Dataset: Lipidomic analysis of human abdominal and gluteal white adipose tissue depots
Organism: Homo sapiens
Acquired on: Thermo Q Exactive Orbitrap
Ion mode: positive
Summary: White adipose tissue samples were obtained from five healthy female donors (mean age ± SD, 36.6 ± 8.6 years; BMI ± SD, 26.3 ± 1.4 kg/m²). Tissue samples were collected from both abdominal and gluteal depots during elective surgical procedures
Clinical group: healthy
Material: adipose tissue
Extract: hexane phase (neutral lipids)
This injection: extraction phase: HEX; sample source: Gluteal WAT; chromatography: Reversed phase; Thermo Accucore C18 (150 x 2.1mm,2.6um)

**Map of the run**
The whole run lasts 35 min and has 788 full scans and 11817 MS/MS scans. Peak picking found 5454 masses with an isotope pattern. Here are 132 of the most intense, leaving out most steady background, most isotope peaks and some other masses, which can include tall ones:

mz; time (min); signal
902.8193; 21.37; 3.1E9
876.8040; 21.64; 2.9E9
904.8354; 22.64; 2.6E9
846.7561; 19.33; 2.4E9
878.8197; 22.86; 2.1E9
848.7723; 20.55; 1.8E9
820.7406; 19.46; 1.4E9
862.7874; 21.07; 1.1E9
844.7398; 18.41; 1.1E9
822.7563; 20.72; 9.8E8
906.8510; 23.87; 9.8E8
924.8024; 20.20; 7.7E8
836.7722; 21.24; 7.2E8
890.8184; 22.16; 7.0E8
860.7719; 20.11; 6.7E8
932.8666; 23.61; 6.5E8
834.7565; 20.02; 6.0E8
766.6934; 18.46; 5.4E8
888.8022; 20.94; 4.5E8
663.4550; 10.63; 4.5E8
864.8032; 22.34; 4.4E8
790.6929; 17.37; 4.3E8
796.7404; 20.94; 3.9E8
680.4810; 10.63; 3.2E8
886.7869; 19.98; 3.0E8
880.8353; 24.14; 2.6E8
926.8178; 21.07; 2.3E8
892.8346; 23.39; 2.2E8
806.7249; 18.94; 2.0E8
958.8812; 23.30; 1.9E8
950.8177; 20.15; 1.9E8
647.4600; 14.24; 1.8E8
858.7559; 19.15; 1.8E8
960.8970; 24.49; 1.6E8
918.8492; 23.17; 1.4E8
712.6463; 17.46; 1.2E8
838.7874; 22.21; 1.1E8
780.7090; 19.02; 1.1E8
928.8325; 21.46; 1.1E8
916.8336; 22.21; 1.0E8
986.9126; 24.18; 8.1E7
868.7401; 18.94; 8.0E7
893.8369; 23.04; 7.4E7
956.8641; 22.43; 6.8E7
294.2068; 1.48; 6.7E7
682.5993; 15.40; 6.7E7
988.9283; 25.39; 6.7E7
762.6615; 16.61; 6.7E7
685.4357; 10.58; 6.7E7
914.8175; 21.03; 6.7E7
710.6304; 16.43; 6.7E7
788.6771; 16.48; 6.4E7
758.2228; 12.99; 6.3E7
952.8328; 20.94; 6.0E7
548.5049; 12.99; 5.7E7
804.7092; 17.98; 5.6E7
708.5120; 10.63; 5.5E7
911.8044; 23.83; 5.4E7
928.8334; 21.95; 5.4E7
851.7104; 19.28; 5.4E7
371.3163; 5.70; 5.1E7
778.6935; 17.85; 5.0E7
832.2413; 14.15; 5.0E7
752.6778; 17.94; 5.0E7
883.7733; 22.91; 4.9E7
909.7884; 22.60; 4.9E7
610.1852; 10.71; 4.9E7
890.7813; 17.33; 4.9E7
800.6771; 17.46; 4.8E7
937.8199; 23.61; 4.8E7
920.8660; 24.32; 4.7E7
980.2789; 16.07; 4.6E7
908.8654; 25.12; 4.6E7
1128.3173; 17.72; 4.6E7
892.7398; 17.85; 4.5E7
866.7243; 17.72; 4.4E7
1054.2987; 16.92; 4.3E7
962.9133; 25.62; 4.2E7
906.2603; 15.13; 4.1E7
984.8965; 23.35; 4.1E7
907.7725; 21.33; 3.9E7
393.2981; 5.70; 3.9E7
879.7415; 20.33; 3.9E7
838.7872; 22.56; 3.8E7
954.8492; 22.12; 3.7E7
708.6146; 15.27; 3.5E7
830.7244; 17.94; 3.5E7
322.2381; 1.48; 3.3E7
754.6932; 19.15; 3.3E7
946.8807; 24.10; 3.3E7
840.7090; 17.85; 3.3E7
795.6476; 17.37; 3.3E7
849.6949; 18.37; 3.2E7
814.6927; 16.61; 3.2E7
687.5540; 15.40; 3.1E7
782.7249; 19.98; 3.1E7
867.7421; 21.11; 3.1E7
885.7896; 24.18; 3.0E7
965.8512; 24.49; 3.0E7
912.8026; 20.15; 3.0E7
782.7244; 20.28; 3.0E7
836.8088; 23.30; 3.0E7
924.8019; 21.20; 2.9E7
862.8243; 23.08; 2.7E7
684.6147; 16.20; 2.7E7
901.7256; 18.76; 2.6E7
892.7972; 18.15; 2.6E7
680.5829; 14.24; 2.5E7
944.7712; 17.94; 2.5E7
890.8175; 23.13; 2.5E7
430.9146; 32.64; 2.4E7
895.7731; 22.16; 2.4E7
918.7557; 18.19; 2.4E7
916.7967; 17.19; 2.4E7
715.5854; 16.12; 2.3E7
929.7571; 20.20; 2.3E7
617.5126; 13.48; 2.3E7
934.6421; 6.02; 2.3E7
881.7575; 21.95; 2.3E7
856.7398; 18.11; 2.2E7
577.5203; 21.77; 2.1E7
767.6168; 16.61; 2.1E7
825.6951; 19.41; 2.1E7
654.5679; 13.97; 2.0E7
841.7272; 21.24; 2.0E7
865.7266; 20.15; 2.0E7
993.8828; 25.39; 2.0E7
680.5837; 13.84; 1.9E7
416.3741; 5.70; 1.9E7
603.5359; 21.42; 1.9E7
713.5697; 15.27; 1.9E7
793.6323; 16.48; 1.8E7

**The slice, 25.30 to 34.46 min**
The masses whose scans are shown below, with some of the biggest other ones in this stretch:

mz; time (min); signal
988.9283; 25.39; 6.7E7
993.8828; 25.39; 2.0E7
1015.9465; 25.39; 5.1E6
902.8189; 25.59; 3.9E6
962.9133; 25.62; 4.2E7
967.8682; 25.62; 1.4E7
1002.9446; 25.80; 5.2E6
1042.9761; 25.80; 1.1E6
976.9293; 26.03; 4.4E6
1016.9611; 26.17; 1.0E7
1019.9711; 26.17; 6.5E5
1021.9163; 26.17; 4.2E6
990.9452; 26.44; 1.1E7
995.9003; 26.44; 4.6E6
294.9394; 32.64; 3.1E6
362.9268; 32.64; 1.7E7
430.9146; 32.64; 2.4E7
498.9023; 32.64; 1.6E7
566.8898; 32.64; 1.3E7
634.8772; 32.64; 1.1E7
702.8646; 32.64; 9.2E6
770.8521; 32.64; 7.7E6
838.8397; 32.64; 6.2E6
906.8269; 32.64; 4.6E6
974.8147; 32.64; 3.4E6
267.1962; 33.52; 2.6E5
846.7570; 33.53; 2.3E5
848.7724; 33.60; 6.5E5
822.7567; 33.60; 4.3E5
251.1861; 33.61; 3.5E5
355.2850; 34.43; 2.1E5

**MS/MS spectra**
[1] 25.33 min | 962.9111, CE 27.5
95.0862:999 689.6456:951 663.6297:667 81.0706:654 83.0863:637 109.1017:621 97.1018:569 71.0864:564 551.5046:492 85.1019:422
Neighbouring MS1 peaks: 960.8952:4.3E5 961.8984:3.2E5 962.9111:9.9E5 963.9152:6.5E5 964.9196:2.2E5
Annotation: Lipid: TG 58:1 (C61H116O6, [M+NH4]+).
Assigned peaks: 71.0864 = C5H11+ | 81.0706 = C6H9+ | 83.0863 = C6H11+ | 85.1019 = C6H13+ | 95.0862 = C7H11+ | 97.1018 = C7H13+ | 109.1017 = C8H13+ | 551.5046 = C35H67O4+ | 663.6297 = C43H83O4+ | 689.6456 = C45H85O4+

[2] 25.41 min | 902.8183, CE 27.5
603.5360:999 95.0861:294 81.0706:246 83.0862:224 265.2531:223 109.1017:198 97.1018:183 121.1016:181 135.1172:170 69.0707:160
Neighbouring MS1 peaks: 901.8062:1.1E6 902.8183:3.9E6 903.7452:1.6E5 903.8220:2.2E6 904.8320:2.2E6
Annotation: Lipid: TG 54:3 (C57H104O6, [M+NH4]+).
Assigned peaks: 69.0707 = C5H9+ | 81.0706 = C6H9+ | 83.0862 = C6H11+ | 95.0861 = C7H11+ | 97.1018 = C7H13+ | 109.1017 = C8H13+ | 265.2531 = C18H33O+ | 603.5360 = C39H71O4+

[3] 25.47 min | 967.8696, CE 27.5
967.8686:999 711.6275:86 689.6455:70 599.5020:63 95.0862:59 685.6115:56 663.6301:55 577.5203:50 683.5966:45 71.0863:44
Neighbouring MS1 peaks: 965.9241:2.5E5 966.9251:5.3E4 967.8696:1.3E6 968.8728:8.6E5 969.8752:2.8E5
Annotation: Elutes with scan 1, and the two masses fit one molecule, C61H116O6, as [M+NH4]+ there and [M+Na]+ here. The ion is then C61H116NaO6+.
Assigned peaks: 71.0863 = C5H11+ | 95.0862 = C7H11+ | 599.5020 = C37H68NaO4+ | 683.5966 = C43H80NaO4+ | 685.6115 = C43H82NaO4+ | 711.6275 = C45H84NaO4+ | 967.8686 = precursor

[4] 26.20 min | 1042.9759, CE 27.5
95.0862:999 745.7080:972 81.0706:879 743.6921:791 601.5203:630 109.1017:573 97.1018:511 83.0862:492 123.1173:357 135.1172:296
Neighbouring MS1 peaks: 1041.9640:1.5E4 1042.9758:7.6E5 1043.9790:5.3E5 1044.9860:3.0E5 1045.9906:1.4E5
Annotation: Best ion formula, uncertain: C67H128NO6+.
Assigned peaks: 81.0706 = C6H9+ | 83.0862 = C6H11+ | 95.0862 = C7H11+ | 97.1018 = C7H13+ | 109.1017 = C8H13+ | 601.5203 = C39H69O4+ | 743.6921 = C49H91O4+ | 745.7080 = C49H93O4+

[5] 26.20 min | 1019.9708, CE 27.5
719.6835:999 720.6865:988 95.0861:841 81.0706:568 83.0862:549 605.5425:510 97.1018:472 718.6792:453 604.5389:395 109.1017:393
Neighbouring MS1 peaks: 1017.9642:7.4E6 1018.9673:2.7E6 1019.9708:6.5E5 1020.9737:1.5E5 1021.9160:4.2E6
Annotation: Ion formula C64H127N2O6+; adduct and structure open. This ion alone may not settle the call. (p = 0.96).
Assigned peaks: 81.0706 = C6H9+ | 83.0862 = C6H11+ | 95.0861 = C7H11+ | 97.1018 = C7H13+ | 109.1017 = C8H13+ | 605.5425 = C38H71NO4+•

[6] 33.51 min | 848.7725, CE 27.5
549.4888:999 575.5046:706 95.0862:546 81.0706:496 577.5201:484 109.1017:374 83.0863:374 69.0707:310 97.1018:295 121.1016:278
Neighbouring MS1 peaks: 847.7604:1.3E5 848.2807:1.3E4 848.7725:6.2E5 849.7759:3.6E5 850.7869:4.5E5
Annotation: [M+NH4]+ of TG 50:2, C53H98O6 (rule-based lipid annotation).
Assigned peaks: 69.0707 = C5H9+ | 81.0706 = C6H9+ | 83.0863 = C6H11+ | 95.0862 = C7H11+ | 97.1018 = C7H13+ | 109.1017 = C8H13+ | 549.4888 = C35H65O4+ | 575.5046 = C37H67O4+ | 577.5201 = C37H69O4+

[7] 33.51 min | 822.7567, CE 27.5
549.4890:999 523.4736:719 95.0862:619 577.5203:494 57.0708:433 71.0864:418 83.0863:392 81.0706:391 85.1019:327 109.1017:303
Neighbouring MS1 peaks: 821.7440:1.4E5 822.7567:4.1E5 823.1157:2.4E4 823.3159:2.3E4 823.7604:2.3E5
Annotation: [M+NH4]+ of TG 48:1, C51H96O6 (rule-based lipid annotation).
Assigned peaks: 57.0708 = C4H9+ | 71.0864 = C5H11+ | 81.0706 = C6H9+ | 83.0863 = C6H11+ | 85.1019 = C6H13+ | 95.0862 = C7H11+ | 109.1017 = C8H13+ | 523.4736 = C33H63O4+ | 549.4890 = C35H65O4+ | 577.5203 = C37H69O4+

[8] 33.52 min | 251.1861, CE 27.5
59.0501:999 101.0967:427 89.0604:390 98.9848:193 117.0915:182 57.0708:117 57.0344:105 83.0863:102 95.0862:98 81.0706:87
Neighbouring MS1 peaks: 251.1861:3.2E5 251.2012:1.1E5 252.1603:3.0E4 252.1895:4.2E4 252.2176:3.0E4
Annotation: Likely formula C12H26O5 ([M+H]+, ion C12H27O5+). (p = 0.98).
Assigned peaks: 57.0344 = C3H5O+ | 57.0708 = C4H9+ | 59.0501 = C3H7O+ | 81.0706 = C6H9+ | 83.0863 = C6H11+ | 89.0604 = C4H9O2+ | 95.0862 = C7H11+ | 101.0967 = C6H13O+ | 117.0915 = C6H13O2+

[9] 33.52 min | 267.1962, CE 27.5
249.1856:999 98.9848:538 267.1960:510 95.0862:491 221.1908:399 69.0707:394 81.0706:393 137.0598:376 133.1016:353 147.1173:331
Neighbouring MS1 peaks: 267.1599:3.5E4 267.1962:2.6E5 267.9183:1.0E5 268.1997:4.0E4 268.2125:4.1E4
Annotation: Ion formula C16H27O3+; adduct and structure open. (p = 0.98).
Assigned peaks: 69.0707 = C5H9+ | 81.0706 = C6H9+ | 95.0862 = C7H11+ | 133.1016 = C10H13+ | 137.0598 = C8H9O2+ | 147.1173 = C11H15+ | 221.1908 = C15H25O+ (CH2O2 lost) | 249.1856 = C16H25O2+ (H2O lost) | 267.1960 = precursor

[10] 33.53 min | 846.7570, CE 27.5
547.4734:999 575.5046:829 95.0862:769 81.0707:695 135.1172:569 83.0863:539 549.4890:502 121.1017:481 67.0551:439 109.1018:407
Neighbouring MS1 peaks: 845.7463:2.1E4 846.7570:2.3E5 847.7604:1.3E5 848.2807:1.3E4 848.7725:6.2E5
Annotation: Level 3: TG 50:3 | C53H96O6 | [M+NH4]+.
Assigned peaks: 67.0551 = C5H7+ | 81.0707 = C6H9+ | 83.0863 = C6H11+ | 95.0862 = C7H11+ | 109.1018 = C8H13+ | 547.4734 = C35H63O4+ | 549.4890 = C35H65O4+ | 575.5046 = C37H67O4+

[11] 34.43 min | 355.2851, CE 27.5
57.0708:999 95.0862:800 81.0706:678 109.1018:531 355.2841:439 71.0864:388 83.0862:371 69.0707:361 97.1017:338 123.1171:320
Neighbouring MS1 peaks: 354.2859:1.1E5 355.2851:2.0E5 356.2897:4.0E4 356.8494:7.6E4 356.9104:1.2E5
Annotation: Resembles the [M+H]+ spectrum of MG 18:1 (m/z 357.2999); the precursor differs by -H2. Ion C21H39O4+, neutral C21H38O4. The formula is firmer than the structure.
Assigned peaks: 57.0708 = C4H9+ | 69.0707 = C5H9+ | 71.0864 = C5H11+ | 81.0706 = C6H9+ | 83.0862 = C6H11+ | 95.0862 = C7H11+ | 97.1017 = C7H13+ | 109.1018 = C8H13+ | 355.2841 = precursor

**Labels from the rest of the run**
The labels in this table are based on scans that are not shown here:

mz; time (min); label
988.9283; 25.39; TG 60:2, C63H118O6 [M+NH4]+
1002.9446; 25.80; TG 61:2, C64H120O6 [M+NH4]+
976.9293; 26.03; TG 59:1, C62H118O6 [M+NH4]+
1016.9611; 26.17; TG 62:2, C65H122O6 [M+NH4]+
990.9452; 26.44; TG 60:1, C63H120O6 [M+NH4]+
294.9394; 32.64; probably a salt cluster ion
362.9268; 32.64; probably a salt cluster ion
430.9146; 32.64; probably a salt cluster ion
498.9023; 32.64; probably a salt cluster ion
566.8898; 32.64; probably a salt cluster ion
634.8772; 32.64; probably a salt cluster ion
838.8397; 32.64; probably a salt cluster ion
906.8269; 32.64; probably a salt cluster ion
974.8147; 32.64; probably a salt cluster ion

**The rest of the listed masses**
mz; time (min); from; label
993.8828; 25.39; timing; probably [M+Na]+ of the molecule that gives 988.9283 (TG 60:2)
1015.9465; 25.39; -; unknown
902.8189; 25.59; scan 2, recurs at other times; TG 54:3, C57H104O6 [M+NH4]+ (perhaps background, or a peak's tail)
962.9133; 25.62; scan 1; TG 58:1, C61H116O6 [M+NH4]+
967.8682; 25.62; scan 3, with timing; probably [M+Na]+ of the molecule that gives 962.9133 (TG 58:1)
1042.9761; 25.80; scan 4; tentatively C67H128NO6+
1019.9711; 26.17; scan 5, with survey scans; probably an isotope peak of 1016.9611, and not the ion that its scan alone suggests
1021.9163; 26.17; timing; probably [M+Na]+ of the molecule that gives 1016.9611 (TG 62:2)
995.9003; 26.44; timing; probably [M+Na]+ of the molecule that gives 990.9452 (TG 60:1)
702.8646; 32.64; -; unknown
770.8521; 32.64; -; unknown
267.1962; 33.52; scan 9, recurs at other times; C16H27O3+ (perhaps background, or a peak's tail)
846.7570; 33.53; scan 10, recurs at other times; TG 50:3, C53H96O6 [M+NH4]+ (perhaps background, or a peak's tail)
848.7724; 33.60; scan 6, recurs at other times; TG 50:2, C53H98O6 [M+NH4]+ (perhaps background, or a peak's tail)
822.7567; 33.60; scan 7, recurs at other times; TG 48:1, C51H96O6 [M+NH4]+ (perhaps background, or a peak's tail)
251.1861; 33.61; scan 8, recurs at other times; probably C12H26O5 [M+H]+ (perhaps background, or a peak's tail)
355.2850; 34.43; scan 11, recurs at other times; probably C21H38O4 [M+H]+ (perhaps background, or a peak's tail)

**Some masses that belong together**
- At 25.39 min, 2 masses probably come from one molecule, TG 60:2 (C63H118O6): 988.9283 [M+NH4]+ and 993.8828 [M+Na]+.
- At 25.62 min, 2 masses probably come from one molecule, TG 58:1 (C61H116O6): 962.9133 [M+NH4]+ and 967.8682 [M+Na]+.
- At 26.17 min, 2 masses probably come from one molecule, TG 62:2 (C65H122O6): 1016.9611 [M+NH4]+ and 1021.9163 [M+Na]+.
- At 26.44 min, 2 masses probably come from one molecule, TG 60:1 (C63H120O6): 990.9452 [M+NH4]+ and 995.9003 [M+Na]+.